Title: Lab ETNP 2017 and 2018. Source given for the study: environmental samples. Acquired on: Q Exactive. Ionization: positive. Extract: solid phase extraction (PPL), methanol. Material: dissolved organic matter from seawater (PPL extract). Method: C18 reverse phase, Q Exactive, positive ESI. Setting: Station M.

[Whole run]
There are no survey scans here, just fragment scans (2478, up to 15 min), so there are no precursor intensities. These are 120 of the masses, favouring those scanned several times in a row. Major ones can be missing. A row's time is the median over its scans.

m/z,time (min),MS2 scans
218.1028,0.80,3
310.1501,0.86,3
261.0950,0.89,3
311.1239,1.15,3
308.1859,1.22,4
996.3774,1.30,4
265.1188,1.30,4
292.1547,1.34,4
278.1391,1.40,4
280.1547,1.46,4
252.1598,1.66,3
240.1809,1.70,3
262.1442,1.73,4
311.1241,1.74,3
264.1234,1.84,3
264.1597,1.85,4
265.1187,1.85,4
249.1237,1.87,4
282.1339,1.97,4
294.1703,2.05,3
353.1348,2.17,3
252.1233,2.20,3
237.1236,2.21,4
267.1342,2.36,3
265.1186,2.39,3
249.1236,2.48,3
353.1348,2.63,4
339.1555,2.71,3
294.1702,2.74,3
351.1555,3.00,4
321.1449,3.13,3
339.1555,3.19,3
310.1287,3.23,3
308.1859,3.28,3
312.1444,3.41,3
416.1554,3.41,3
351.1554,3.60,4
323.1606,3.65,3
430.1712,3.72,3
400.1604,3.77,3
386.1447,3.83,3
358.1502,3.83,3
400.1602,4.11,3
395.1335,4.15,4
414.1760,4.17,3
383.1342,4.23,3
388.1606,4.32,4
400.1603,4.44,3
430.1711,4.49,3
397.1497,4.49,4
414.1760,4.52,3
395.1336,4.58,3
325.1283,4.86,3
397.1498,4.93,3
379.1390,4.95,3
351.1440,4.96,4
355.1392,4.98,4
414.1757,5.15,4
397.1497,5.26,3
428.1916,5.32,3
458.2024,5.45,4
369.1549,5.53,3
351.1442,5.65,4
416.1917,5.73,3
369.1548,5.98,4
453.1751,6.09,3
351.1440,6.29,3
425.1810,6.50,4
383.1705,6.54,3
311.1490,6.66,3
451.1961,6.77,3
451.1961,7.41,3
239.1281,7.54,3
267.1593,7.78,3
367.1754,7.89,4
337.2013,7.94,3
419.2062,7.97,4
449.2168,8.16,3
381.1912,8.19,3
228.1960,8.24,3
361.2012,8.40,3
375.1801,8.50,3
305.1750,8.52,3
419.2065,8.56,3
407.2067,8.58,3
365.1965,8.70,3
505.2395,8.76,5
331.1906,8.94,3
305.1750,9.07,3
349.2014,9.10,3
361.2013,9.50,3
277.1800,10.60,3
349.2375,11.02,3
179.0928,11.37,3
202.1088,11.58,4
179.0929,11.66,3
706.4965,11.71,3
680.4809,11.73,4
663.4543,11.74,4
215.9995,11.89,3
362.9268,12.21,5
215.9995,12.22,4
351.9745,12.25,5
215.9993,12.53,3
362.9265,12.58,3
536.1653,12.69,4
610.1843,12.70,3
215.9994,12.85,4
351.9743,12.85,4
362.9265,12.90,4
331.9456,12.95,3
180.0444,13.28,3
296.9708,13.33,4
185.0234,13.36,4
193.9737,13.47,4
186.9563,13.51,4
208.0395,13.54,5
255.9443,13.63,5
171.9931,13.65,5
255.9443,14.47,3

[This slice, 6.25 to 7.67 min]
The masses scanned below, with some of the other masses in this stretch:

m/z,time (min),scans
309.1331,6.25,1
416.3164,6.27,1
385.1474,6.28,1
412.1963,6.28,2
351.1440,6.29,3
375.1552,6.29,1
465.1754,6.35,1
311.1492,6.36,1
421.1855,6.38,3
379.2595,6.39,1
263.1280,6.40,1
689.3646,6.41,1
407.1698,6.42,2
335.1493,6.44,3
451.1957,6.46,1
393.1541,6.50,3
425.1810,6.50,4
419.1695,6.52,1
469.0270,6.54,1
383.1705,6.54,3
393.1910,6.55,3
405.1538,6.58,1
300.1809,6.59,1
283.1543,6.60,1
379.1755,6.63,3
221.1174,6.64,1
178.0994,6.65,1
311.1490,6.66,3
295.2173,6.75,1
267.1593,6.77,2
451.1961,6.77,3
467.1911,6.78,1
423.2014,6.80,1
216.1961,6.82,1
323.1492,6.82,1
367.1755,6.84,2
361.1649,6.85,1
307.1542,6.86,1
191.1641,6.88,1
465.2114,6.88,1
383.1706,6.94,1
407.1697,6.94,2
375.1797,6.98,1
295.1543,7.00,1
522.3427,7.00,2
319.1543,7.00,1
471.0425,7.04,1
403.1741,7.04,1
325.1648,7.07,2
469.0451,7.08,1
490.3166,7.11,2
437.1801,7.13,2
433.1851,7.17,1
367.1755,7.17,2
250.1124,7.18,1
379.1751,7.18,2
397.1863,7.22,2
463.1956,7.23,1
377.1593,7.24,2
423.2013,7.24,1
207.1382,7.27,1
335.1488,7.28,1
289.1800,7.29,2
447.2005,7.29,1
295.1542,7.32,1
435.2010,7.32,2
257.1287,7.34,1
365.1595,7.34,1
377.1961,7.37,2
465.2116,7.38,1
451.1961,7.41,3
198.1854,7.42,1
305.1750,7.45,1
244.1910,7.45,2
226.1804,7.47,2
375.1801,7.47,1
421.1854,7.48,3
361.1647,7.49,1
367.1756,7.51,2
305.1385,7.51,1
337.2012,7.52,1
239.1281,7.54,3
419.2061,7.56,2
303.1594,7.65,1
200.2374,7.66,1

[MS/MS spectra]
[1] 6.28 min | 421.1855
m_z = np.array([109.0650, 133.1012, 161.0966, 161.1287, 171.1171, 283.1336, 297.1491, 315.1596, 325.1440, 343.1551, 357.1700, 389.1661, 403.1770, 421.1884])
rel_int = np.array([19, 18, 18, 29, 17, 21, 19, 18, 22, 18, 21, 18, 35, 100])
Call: Ion C22H29O8+, likely [M+H]+ of C22H28O8; structure open. Estimated probability 0.83.
Assigned peaks:
- m/z 109.0650 C7H9O+
- m/z 133.1012 C10H13+
- m/z 161.0966 C11H13O+
- m/z 171.1171 C13H15+
- m/z 283.1336 C18H19O3+
- m/z 297.1491 C19H21O3+
- m/z 315.1596 C19H23O4+
- m/z 325.1440 C20H21O4+
- m/z 343.1551 C20H23O5+ (loss of C2H6O3)
- m/z 357.1700 C21H25O5+ (loss of CH2O2 + H2O)
- m/z 403.1770 C22H27O7+ (loss of H2O)
- m/z 421.1884 precursor

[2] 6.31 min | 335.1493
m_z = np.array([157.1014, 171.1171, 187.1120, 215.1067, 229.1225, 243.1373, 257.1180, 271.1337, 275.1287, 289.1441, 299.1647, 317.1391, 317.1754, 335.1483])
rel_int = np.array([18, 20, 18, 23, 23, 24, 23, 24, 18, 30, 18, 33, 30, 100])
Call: Ion C18H23O6+, likely [M+H]+ of C18H22O6; structure open. Estimated probability 0.75.
Assigned peaks:
- m/z 157.1014 C12H13+
- m/z 171.1171 C13H15+
- m/z 187.1120 C13H15O+
- m/z 215.1067 C14H15O2+
- m/z 229.1225 C15H17O2+
- m/z 243.1373 C16H19O2+ (loss of C2H4O4)
- m/z 257.1180 C16H17O3+ (loss of C2H6O3)
- m/z 271.1337 C17H19O3+ (loss of CH2O2 + H2O)
- m/z 275.1287 C16H19O4+ (loss of C2H4O2)
- m/z 289.1441 C17H21O4+ (loss of CH2O2)
- m/z 317.1391 C18H21O5+ (loss of H2O)
- m/z 335.1483 precursor

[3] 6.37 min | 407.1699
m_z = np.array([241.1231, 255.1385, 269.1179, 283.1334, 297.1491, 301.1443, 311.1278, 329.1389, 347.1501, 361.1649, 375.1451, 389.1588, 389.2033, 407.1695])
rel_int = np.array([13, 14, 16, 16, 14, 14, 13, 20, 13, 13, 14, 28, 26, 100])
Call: Ion C21H27O8+, likely [M+H]+ of C21H26O8; structure open. Estimated probability 0.85.
Assigned peaks:
- m/z 241.1231 C16H17O2+
- m/z 255.1385 C17H19O2+
- m/z 269.1179 C17H17O3+
- m/z 283.1334 C18H19O3+
- m/z 297.1491 C19H21O3+
- m/z 301.1443 C18H21O4+
- m/z 311.1278 C19H19O4+
- m/z 329.1389 C19H21O5+ (loss of C2H6O3)
- m/z 347.1501 C19H23O6+ (loss of C2H4O2)
- m/z 361.1649 C20H25O6+ (loss of CH2O2)
- m/z 375.1451 C20H23O7+ (loss of CH4O)
- m/z 389.1588 C21H25O7+ (loss of H2O)
- m/z 407.1695 precursor

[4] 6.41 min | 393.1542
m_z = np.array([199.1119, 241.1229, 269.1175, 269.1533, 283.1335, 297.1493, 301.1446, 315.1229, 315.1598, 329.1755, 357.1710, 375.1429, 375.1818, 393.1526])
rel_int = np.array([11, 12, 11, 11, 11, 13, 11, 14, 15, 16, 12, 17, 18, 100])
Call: Ion C20H25O8+, likely [M+H]+ of C20H24O8; structure open. Estimated probability 0.85.
Assigned peaks:
- m/z 199.1119 C14H15O+
- m/z 241.1229 C16H17O2+
- m/z 269.1175 C17H17O3+
- m/z 269.1533 C18H21O2+
- m/z 283.1335 C18H19O3+
- m/z 297.1493 C19H21O3+ (loss of CH4O5)
- m/z 301.1446 C18H21O4+ (loss of C2H4O4)
- m/z 315.1229 C18H19O5+ (loss of C2H6O3)
- m/z 315.1598 C19H23O4+ (loss of CH2O4)
- m/z 375.1429 C20H23O7+ (loss of H2O)
- m/z 393.1526 precursor

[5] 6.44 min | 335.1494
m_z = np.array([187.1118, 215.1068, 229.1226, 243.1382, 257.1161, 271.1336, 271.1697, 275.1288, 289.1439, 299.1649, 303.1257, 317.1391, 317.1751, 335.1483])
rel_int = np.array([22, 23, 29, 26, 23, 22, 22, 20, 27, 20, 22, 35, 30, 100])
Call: Ion C18H23O6+, likely [M+H]+ of C18H22O6; structure open. Estimated probability 0.73.
Assigned peaks:
- m/z 187.1118 C13H15O+
- m/z 215.1068 C14H15O2+
- m/z 229.1226 C15H17O2+
- m/z 243.1382 C16H19O2+ (loss of C2H4O4)
- m/z 271.1336 C17H19O3+ (loss of CH2O2 + H2O)
- m/z 275.1288 C16H19O4+ (loss of C2H4O2)
- m/z 289.1439 C17H21O4+ (loss of CH2O2)
- m/z 317.1391 C18H21O5+ (loss of H2O)
- m/z 335.1483 precursor

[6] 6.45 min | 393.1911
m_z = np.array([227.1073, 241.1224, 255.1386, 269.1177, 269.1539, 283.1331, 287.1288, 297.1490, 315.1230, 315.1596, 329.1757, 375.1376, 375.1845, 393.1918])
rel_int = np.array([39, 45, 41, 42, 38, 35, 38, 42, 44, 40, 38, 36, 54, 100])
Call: Ion C21H29O7+, likely [M+H]+ of C21H28O7; structure open. Estimated probability 0.89.
Assigned peaks:
- m/z 227.1073 C15H15O2+
- m/z 241.1224 C16H17O2+
- m/z 255.1386 C17H19O2+
- m/z 269.1539 C18H21O2+
- m/z 283.1331 C18H19O3+
- m/z 287.1288 C17H19O4+
- m/z 297.1490 C19H21O3+
- m/z 315.1230 C18H19O5+
- m/z 315.1596 C19H23O4+ (loss of C2H6O3)
- m/z 329.1757 C20H25O4+ (loss of CH2O2 + H2O)
- m/z 393.1918 precursor

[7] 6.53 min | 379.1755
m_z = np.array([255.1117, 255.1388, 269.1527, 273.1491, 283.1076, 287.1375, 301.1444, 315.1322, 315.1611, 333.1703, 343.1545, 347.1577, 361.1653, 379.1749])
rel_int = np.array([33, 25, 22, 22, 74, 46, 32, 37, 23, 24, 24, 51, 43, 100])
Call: Ion C20H27O7+, likely [M+H]+ of C20H26O7; structure open. Estimated probability 0.93.
Assigned peaks:
- m/z 255.1388 C17H19O2+
- m/z 273.1491 C17H21O3+
- m/z 301.1444 C18H21O4+ (loss of C2H6O3)
- m/z 333.1703 C19H25O5+ (loss of CH2O2)
- m/z 343.1545 C20H23O5+ (loss of 2 H2O)
- m/z 361.1653 C20H25O6+ (loss of H2O)
- m/z 379.1749 precursor

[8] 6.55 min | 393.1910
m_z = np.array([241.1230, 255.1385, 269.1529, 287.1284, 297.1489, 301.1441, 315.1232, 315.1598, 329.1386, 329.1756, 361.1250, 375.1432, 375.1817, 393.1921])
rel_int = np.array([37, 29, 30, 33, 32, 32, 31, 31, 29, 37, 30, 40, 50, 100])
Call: Ion C21H29O7+, likely [M+H]+ of C21H28O7; structure open. Estimated probability 0.89.
Assigned peaks:
- m/z 241.1230 C16H17O2+
- m/z 255.1385 C17H19O2+
- m/z 269.1529 C18H21O2+
- m/z 287.1284 C17H19O4+
- m/z 297.1489 C19H21O3+
- m/z 301.1441 C18H21O4+ (loss of C3H8O3)
- m/z 315.1232 C18H19O5+
- m/z 315.1598 C19H23O4+ (loss of C2H6O3)
- m/z 329.1386 C19H21O5+
- m/z 329.1756 C20H25O4+ (loss of CH2O2 + H2O)
- m/z 375.1817 C21H27O6+ (loss of H2O)
- m/z 393.1921 precursor

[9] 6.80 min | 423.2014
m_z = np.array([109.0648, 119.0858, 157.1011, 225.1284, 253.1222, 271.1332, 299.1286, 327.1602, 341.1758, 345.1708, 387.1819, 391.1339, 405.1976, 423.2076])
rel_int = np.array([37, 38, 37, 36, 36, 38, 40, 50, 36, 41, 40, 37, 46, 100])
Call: Ion C22H31O8+, likely [M+H]+ of C22H30O8; structure open. Estimated probability 0.85. Likely class: Prenol lipids.
Assigned peaks:
- m/z 109.0648 C7H9O+
- m/z 119.0858 C9H11+
- m/z 157.1011 C12H13+
- m/z 225.1284 C16H17O+
- m/z 271.1332 C17H19O3+
- m/z 327.1602 C20H23O4+
- m/z 341.1758 C21H25O4+
- m/z 345.1708 C20H25O5+ (loss of C2H6O3)
- m/z 387.1819 C22H27O6+ (loss of 2 H2O)

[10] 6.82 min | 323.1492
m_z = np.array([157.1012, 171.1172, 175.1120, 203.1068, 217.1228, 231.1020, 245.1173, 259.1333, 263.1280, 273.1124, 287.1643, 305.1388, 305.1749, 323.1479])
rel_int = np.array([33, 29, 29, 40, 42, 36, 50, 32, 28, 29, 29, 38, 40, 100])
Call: Ion C17H23O6+, likely [M+H]+ of C17H22O6; structure open. Estimated probability 0.90.
Assigned peaks:
- m/z 157.1012 C12H13+
- m/z 171.1172 C13H15+
- m/z 175.1120 C12H15O+
- m/z 203.1068 C13H15O2+
- m/z 217.1228 C14H17O2+
- m/z 231.1020 C14H15O3+ (loss of C3H8O3)
- m/z 245.1173 C15H17O3+ (loss of C2H6O3)
- m/z 259.1333 C16H19O3+ (loss of CH2O2 + H2O)
- m/z 263.1280 C15H19O4+ (loss of C2H4O2)
- m/z 273.1124 C16H17O4+
- m/z 305.1388 C17H21O5+ (loss of H2O)
- m/z 323.1479 precursor

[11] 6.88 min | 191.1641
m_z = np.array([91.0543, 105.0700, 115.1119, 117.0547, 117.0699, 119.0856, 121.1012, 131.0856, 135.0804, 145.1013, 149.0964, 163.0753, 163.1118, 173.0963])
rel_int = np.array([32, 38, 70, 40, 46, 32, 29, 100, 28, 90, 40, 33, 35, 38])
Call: Ion formula probably C10H23O3+. Some main peaks are unassigned, so the spectrum may be mixed.

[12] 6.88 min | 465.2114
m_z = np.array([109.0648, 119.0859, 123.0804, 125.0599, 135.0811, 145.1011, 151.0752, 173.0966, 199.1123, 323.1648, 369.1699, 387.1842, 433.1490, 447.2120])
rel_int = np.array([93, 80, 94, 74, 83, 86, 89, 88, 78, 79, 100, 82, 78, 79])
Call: Ion C24H33O9+, likely [M+H]+ of C24H32O9; structure open. This scan alone may not settle the call. Estimated probability 0.78.
Assigned peaks:
- m/z 109.0648 C7H9O+
- m/z 119.0859 C9H11+
- m/z 123.0804 C8H11O+
- m/z 125.0599 C7H9O2+
- m/z 135.0811 C9H11O+
- m/z 151.0752 C9H11O2+
- m/z 173.0966 C12H13O+
- m/z 199.1123 C14H15O+
- m/z 323.1648 C21H23O3+
- m/z 369.1699 C22H25O5+

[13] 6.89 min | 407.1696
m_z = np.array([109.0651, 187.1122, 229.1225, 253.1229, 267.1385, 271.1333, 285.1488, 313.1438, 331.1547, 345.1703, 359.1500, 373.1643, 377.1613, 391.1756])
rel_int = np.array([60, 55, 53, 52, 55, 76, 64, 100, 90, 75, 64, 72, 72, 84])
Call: Ion formula probably C21H27O8+. Estimated probability 0.88.
Assigned peaks:
- m/z 109.0651 C7H9O+
- m/z 187.1122 C13H15O+
- m/z 229.1225 C15H17O2+
- m/z 253.1229 C17H17O2+
- m/z 267.1385 C18H19O2+
- m/z 271.1333 C17H19O3+
- m/z 285.1488 C18H21O3+
- m/z 313.1438 C19H21O4+ (loss of C2H6O4)
- m/z 331.1547 C19H23O5+ (loss of C2H4O3)
- m/z 345.1703 C20H25O5+ (loss of CH2O3)
- m/z 359.1500 C20H23O6+ (loss of CH4O2)

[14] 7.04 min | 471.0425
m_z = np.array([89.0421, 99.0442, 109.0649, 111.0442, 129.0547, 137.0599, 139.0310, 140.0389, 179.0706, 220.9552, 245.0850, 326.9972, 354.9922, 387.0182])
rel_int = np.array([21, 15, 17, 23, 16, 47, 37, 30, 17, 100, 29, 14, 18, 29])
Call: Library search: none. No formula scored well. Fragments with one fitting formula: 129.0547 C6H9O3+, 111.0442 C6H7O2+, 109.0649 C7H9O+, 99.0442 C5H7O2+.

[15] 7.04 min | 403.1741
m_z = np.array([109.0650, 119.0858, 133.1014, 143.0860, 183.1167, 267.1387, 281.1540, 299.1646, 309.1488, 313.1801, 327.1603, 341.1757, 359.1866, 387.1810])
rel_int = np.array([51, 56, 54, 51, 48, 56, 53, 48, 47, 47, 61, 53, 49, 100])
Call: Reads as metal adduct ion. Estimated probability 0.51.

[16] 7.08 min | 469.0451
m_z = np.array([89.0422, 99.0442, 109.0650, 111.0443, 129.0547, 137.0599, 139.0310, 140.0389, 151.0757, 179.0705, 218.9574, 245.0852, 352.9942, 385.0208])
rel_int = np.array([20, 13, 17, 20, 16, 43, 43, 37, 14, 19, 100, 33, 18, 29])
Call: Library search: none. No formula scored well. Fragments with one fitting formula: 151.0757 C9H11O2+, 129.0547 C6H9O3+, 111.0443 C6H7O2+, 109.0650 C7H9O+, 99.0442 C5H7O2+.

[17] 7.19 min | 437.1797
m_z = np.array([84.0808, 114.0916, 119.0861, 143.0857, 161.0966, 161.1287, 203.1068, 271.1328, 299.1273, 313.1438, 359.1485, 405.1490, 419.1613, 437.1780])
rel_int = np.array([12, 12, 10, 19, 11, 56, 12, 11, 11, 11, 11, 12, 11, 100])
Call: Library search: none. No formula scored well. Fragments with one fitting formula: 161.1287 C7H17N2O2+, 143.0857 C11H11+, 119.0861 C9H11+, 114.0916 C6H12NO+, 84.0808 C5H10N+.

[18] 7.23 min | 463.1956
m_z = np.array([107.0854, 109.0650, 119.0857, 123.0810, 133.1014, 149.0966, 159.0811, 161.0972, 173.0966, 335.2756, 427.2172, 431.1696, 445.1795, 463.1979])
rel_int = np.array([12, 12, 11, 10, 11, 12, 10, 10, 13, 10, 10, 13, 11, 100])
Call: Ion formula probably C24H31O9+. This scan alone may not settle the call. Estimated probability 0.86.
Assigned peaks:
- m/z 107.0854 C8H11+
- m/z 109.0650 C7H9O+
- m/z 119.0857 C9H11+
- m/z 123.0810 C8H11O+
- m/z 133.1014 C10H13+
- m/z 149.0966 C10H13O+
- m/z 159.0811 C11H11O+
- m/z 161.0972 C11H13O+
- m/z 173.0966 C12H13O+
- m/z 431.1696 C23H27O8+ (loss of CH4O)
- m/z 463.1979 precursor

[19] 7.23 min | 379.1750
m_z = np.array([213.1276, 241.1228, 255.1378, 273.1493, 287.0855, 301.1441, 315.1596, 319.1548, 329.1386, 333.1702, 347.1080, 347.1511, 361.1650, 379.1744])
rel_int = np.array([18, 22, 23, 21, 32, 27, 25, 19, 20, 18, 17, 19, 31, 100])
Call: Ion C20H27O7+, likely [M+H]+ of C20H26O7; structure open. Estimated probability 0.88.
Assigned peaks:
- m/z 213.1276 C15H17O+
- m/z 241.1228 C16H17O2+
- m/z 255.1378 C17H19O2+
- m/z 273.1493 C17H21O3+
- m/z 301.1441 C18H21O4+ (loss of C2H6O3)
- m/z 315.1596 C19H23O4+ (loss of CH2O2 + H2O)
- m/z 319.1548 C18H23O5+ (loss of C2H4O2)
- m/z 329.1386 C19H21O5+
- m/z 333.1702 C19H25O5+ (loss of CH2O2)
- m/z 361.1650 C20H25O6+ (loss of H2O)
- m/z 379.1744 precursor

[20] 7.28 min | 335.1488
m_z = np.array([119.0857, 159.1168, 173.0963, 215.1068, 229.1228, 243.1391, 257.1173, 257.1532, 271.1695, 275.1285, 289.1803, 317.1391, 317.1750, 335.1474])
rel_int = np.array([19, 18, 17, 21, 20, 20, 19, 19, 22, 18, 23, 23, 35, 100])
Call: The ion is C18H23O6+. Estimated probability 0.99.
Assigned peaks:
- m/z 119.0857 C9H11+
- m/z 159.1168 C12H15+
- m/z 173.0963 C12H13O+
- m/z 215.1068 C14H15O2+
- m/z 229.1228 C15H17O2+
- m/z 243.1391 C16H19O2+ (loss of C2H4O4)
- m/z 257.1173 C16H17O3+ (loss of C2H6O3)
- m/z 257.1532 C17H21O2+ (loss of CH2O4)
- m/z 275.1285 C16H19O4+ (loss of C2H4O2)
- m/z 317.1391 C18H21O5+ (loss of H2O)
- m/z 335.1474 precursor

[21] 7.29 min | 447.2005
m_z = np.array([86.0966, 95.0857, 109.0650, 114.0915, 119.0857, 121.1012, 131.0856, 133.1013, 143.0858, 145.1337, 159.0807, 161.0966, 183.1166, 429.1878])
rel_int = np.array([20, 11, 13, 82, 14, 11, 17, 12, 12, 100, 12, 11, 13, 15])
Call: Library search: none. Formula candidates: C20H27N6O6+, score 0.10. Fragments with one fitting formula: 145.1337 C7H17N2O+, 143.0858 C11H11+, 133.1013 C10H13+, 131.0856 C10H11+, 121.1012 C9H13+, 119.0857 C9H11+, 114.0915 C6H12NO+, 109.0650 C7H9O+, 95.0857 C7H11+, 86.0966 C5H12N+.

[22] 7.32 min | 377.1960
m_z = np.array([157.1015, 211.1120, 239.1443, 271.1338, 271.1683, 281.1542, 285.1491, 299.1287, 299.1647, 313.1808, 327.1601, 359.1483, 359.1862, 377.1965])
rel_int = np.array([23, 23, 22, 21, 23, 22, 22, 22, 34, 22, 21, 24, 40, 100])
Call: Ion C21H29O6+, likely [M+H]+ of C21H28O6; structure open. Estimated probability 0.87.
Assigned peaks:
- m/z 157.1015 C12H13+
- m/z 211.1120 C15H15O+
- m/z 239.1443 C17H19O+
- m/z 271.1338 C17H19O3+
- m/z 281.1542 C19H21O2+
- m/z 285.1491 C18H21O3+ (loss of C3H8O3)
- m/z 299.1287 C18H19O4+
- m/z 299.1647 C19H23O3+ (loss of C2H6O3)
- m/z 313.1808 C20H25O3+ (loss of CH2O2 + H2O)
- m/z 327.1601 C20H23O4+
- m/z 359.1862 C21H27O5+ (loss of H2O)
- m/z 377.1965 precursor

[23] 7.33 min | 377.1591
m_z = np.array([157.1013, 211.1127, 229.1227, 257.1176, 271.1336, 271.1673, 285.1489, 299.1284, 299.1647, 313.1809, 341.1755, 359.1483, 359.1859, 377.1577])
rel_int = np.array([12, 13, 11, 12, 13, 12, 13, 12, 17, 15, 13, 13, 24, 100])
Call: The ion is C20H25O7+. Estimated probability 1.00.
Assigned peaks:
- m/z 157.1013 C12H13+
- m/z 211.1127 C15H15O+
- m/z 229.1227 C15H17O2+
- m/z 257.1176 C16H17O3+
- m/z 271.1336 C17H19O3+
- m/z 285.1489 C18H21O3+ (loss of C2H4O4)
- m/z 299.1284 C18H19O4+ (loss of C2H6O3)
- m/z 299.1647 C19H23O3+ (loss of CH2O4)
- m/z 359.1483 C20H23O6+ (loss of H2O)
- m/z 377.1577 precursor

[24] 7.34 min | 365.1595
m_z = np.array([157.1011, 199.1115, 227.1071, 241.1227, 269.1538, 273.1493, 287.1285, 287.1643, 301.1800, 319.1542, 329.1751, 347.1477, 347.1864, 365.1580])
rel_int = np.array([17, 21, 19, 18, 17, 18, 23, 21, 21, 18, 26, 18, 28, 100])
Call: Ion C19H25O7+, likely [M+H]+ of C19H24O7; structure open. Estimated probability 0.93.
Assigned peaks:
- m/z 157.1011 C12H13+
- m/z 199.1115 C14H15O+
- m/z 227.1071 C15H15O2+
- m/z 241.1227 C16H17O2+
- m/z 269.1538 C18H21O2+ (loss of CH4O5)
- m/z 273.1493 C17H21O3+ (loss of C2H4O4)
- m/z 287.1285 C17H19O4+ (loss of C2H6O3)
- m/z 287.1643 C18H23O3+ (loss of CH2O4)
- m/z 319.1542 C18H23O5+ (loss of CH2O2)
- m/z 365.1580 precursor

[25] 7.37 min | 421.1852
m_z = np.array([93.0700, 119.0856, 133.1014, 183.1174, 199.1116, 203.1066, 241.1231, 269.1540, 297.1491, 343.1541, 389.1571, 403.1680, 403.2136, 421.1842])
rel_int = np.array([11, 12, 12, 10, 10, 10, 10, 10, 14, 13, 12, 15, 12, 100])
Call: Ion C22H29O8+, likely [M+H]+ of C22H28O8; structure open. This scan alone may not settle the call. Estimated probability 0.76.
Assigned peaks:
- m/z 93.0700 C7H9+
- m/z 119.0856 C9H11+
- m/z 133.1014 C10H13+
- m/z 183.1174 C14H15+
- m/z 199.1116 C14H15O+
- m/z 203.1066 C13H15O2+
- m/z 241.1231 C16H17O2+
- m/z 269.1540 C18H21O2+
- m/z 297.1491 C19H21O3+
- m/z 343.1541 C20H23O5+ (loss of C2H6O3)
- m/z 421.1842 precursor

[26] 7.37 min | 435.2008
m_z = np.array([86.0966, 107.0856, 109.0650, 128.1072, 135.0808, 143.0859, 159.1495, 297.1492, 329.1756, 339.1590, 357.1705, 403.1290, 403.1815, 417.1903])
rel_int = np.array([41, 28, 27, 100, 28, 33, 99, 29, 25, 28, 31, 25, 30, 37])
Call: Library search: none. Formula candidates: C22H28N4NaO4+, score 0.15. Mass differences fit H2O to 417.1903. Fragments with one fitting formula: 159.1495 C8H19N2O+, 143.0859 C11H11+, 135.0808 C9H11O+, 128.1072 C7H14NO+, 109.0650 C7H9O+, 107.0856 C8H11+, 86.0966 C5H12N+.

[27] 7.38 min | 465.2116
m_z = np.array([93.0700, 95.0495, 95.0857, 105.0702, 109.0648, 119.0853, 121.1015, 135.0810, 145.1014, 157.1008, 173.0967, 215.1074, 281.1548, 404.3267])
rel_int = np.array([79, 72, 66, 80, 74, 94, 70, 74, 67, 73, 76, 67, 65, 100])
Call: Ion formula probably C24H33O9+. Estimated probability 0.57.
Assigned peaks:
- m/z 93.0700 C7H9+
- m/z 95.0495 C6H7O+
- m/z 95.0857 C7H11+
- m/z 105.0702 C8H9+
- m/z 109.0648 C7H9O+
- m/z 119.0853 C9H11+
- m/z 121.1015 C9H13+
- m/z 135.0810 C9H11O+
- m/z 157.1008 C12H13+
- m/z 173.0967 C12H13O+
- m/z 215.1074 C14H15O2+
- m/z 281.1548 C19H21O2+

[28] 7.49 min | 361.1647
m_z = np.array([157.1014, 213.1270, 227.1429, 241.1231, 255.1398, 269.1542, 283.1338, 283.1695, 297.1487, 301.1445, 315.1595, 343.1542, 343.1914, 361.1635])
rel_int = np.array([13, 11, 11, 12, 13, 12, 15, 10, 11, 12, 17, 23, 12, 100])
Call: The ion is C20H25O6+. Estimated probability 1.00.
Assigned peaks:
- m/z 157.1014 C12H13+
- m/z 213.1270 C15H17O+
- m/z 227.1429 C16H19O+
- m/z 241.1231 C16H17O2+
- m/z 269.1542 C18H21O2+ (loss of C2H4O4)
- m/z 283.1338 C18H19O3+ (loss of C2H6O3)
- m/z 283.1695 C19H23O2+ (loss of CH2O4)
- m/z 297.1487 C19H21O3+ (loss of CH2O2 + H2O)
- m/z 301.1445 C18H21O4+ (loss of C2H4O2)
- m/z 315.1595 C19H23O4+ (loss of CH2O2)
- m/z 343.1542 C20H23O5+ (loss of H2O)
- m/z 361.1635 precursor

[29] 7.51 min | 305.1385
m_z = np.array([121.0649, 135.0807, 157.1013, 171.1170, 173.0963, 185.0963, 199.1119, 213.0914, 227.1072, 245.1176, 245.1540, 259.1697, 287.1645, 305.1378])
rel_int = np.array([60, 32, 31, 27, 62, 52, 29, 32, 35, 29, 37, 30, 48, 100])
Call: The ion is C17H21O5+. Estimated probability 1.00.
Assigned peaks:
- m/z 121.0649 C8H9O+
- m/z 135.0807 C9H11O+
- m/z 157.1013 C12H13+
- m/z 171.1170 C13H15+
- m/z 173.0963 C12H13O+
- m/z 185.0963 C13H13O+
- m/z 199.1119 C14H15O+
- m/z 213.0914 C14H13O2+ (loss of C3H8O3)
- m/z 227.1072 C15H15O2+ (loss of C2H6O3)
- m/z 245.1176 C15H17O3+ (loss of C2H4O2)
- m/z 305.1378 precursor

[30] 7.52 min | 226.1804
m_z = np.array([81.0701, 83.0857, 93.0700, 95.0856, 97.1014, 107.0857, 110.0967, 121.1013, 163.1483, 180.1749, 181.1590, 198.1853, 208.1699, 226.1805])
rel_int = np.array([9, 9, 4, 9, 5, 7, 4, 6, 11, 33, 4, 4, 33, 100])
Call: The ion is C13H24NO2+. Estimated probability 0.99.
Assigned peaks:
- m/z 81.0701 C6H9+
- m/z 83.0857 C6H11+
- m/z 93.0700 C7H9+
- m/z 95.0856 C7H11+
- m/z 97.1014 C7H13+
- m/z 107.0857 C8H11+
- m/z 110.0967 C7H12N+
- m/z 121.1013 C9H13+
- m/z 163.1483 C12H19+ (loss of CH5NO2)
- m/z 180.1749 C12H22N+ (loss of CH2O2)
- m/z 181.1590 C12H21O+ (loss of CH3NO)
- m/z 198.1853 C12H24NO+ (loss of CO)
- m/z 208.1699 C13H22NO+ (loss of H2O)
- m/z 226.1805 precursor

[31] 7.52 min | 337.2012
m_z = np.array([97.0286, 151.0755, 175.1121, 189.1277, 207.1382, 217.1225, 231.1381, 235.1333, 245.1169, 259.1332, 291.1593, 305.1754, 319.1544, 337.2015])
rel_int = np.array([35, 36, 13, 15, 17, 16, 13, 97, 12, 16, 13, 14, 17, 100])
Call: The ion is C19H29O5+. Estimated probability 0.99.
Assigned peaks:
- m/z 97.0286 C5H5O2+
- m/z 151.0755 C9H11O2+
- m/z 175.1121 C12H15O+
- m/z 189.1277 C13H17O+
- m/z 207.1382 C13H19O2+
- m/z 217.1225 C14H17O2+
- m/z 231.1381 C15H19O2+
- m/z 235.1333 C14H19O3+
- m/z 259.1332 C16H19O3+
- m/z 291.1593 C17H23O4+ (loss of C2H6O)
- m/z 305.1754 C18H25O4+ (loss of CH4O)
- m/z 337.2015 precursor

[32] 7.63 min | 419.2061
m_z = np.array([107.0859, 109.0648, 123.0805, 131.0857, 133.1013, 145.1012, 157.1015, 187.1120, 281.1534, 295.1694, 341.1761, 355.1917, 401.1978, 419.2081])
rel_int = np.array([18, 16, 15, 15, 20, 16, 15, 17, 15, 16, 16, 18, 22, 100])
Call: The ion is C23H31O7+. Estimated probability 0.96.
Assigned peaks:
- m/z 107.0859 C8H11+
- m/z 109.0648 C7H9O+
- m/z 123.0805 C8H11O+
- m/z 131.0857 C10H11+
- m/z 133.1013 C10H13+
- m/z 157.1015 C12H13+
- m/z 187.1120 C13H15O+
- m/z 281.1534 C19H21O2+
- m/z 295.1694 C20H23O2+
- m/z 341.1761 C21H25O4+ (loss of C2H6O3)
- m/z 355.1917 C22H27O4+ (loss of CH2O2 + H2O)
- m/z 419.2081 precursor

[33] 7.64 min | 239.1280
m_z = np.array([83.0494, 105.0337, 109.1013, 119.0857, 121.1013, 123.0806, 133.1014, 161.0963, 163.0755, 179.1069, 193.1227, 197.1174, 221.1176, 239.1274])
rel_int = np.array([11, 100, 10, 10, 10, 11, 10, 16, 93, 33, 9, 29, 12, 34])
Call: Ion C13H19O4+, likely [M+H]+ of C13H18O4; structure open. Estimated probability 0.97. Likely class: Benzene and substituted derivatives.
Assigned peaks:
- m/z 83.0494 C5H7O+
- m/z 105.0337 C7H5O+
- m/z 109.1013 C8H13+
- m/z 119.0857 C9H11+
- m/z 121.1013 C9H13+
- m/z 123.0806 C8H11O+
- m/z 133.1014 C10H13+
- m/z 161.0963 C11H13O+ (loss of C2H6O3)
- m/z 163.0755 C10H11O2+ (loss of C3H8O2)
- m/z 179.1069 C11H15O2+ (loss of C2H4O2)
- m/z 193.1227 C12H17O2+ (loss of CH2O2)
- m/z 197.1174 C11H17O3+ (loss of C2H2O)
- m/z 221.1176 C13H17O3+ (loss of H2O)
- m/z 239.1274 precursor

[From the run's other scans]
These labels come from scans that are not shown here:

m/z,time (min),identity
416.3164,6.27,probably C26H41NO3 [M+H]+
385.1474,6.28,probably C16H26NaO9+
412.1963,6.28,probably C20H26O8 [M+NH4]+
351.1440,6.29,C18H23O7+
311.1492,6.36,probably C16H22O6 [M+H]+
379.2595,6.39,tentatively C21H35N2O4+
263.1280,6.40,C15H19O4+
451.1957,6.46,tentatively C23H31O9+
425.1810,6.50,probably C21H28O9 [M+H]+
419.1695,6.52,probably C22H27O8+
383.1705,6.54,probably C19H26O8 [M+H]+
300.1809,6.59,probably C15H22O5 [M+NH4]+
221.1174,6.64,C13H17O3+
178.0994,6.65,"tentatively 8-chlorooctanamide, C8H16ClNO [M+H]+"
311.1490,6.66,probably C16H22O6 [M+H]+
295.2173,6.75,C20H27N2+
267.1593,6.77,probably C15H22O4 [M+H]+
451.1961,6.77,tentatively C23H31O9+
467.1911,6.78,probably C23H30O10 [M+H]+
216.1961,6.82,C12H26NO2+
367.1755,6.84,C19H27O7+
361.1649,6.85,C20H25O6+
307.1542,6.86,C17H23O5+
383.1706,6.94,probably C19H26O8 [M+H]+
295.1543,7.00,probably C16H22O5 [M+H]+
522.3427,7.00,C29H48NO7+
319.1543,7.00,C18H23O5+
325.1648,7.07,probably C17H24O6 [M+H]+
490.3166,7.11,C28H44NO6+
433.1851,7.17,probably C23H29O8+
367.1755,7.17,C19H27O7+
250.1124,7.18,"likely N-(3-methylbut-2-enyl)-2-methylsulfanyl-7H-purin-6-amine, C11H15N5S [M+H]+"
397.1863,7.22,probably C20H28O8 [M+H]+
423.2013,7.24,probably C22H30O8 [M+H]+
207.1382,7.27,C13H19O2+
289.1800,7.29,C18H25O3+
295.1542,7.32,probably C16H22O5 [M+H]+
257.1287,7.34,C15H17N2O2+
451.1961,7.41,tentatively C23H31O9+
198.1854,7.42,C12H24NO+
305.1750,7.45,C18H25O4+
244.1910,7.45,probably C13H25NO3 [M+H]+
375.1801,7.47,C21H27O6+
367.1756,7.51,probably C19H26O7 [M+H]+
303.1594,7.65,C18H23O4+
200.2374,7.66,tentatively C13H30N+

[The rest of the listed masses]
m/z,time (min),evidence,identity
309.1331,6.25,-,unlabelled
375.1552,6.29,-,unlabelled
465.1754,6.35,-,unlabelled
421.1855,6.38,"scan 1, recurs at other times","probably C22H28O8 [M+H]+ (perhaps background, or a peak's tail)"
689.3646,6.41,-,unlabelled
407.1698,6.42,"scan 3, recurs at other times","probably C21H26O8 [M+H]+ (perhaps background, or a peak's tail)"
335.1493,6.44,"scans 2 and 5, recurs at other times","probably C18H22O6 [M+H]+ (perhaps background, or a peak's tail)"
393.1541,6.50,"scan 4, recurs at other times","probably C20H24O8 [M+H]+ (perhaps background, or a peak's tail)"
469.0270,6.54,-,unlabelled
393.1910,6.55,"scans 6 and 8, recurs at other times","probably C21H28O7 [M+H]+ (perhaps background, or a peak's tail)"
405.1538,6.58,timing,probably [M+Na]+ of the molecule that gives 383.1705 (C19H26O8)
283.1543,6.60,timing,probably [M+H]+ of the molecule that gives 300.1809 (C15H22O5)
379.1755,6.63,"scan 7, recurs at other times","probably C20H26O7 [M+H]+ (perhaps background, or a peak's tail)"
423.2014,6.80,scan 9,probably C22H30O8 [M+H]+
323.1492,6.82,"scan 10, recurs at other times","probably C17H22O6 [M+H]+ (perhaps background, or a peak's tail)"
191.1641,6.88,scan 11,tentatively C10H23O3+ (the spectrum may be mixed)
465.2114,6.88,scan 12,probably C24H32O9 [M+H]+
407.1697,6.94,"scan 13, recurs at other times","tentatively C21H27O8+ (perhaps background, or a peak's tail)"
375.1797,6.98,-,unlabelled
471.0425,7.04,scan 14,unlabelled
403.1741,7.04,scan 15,probably a metal adduct ion
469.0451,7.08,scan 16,unlabelled
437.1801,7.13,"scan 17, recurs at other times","unlabelled (perhaps background, or a peak's tail)"
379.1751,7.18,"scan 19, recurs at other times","probably C20H26O7 [M+H]+ (perhaps background, or a peak's tail)"
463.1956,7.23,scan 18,tentatively C24H31O9+
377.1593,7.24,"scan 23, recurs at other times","C20H25O7+ (perhaps background, or a peak's tail)"
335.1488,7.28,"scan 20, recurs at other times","C18H23O6+ (perhaps background, or a peak's tail)"
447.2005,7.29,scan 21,unlabelled
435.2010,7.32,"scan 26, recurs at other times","unlabelled (perhaps background, or a peak's tail)"
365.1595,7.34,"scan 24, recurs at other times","probably C19H24O7 [M+H]+ (perhaps background, or a peak's tail)"
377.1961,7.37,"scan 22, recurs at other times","probably C21H28O6 [M+H]+ (perhaps background, or a peak's tail)"
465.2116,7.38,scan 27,tentatively C24H33O9+
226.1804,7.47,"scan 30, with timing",probably [M+H-H2O]+ of the molecule that gives 244.1910 (C13H25NO3)
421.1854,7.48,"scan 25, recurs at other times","probably C22H28O8 [M+H]+ (perhaps background, or a peak's tail)"
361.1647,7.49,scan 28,C20H25O6+
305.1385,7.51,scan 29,C17H21O5+
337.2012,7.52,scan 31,C19H29O5+
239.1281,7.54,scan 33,probably C13H18O4 [M+H]+
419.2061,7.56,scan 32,C23H31O7+

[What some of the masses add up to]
- At 6.54 min, 2 masses probably come from one molecule, C19H26O8: 383.1705 [M+H]+ and 405.1538 [M+Na]+.
- At 6.59 min, 2 masses probably come from one molecule, C15H22O5: 300.1809 [M+NH4]+ and 283.1543 [M+H]+.
- At 7.45 min, 2 masses probably come from one molecule, C13H25NO3: 244.1910 [M+H]+ and 226.1804 [M+H-H2O]+.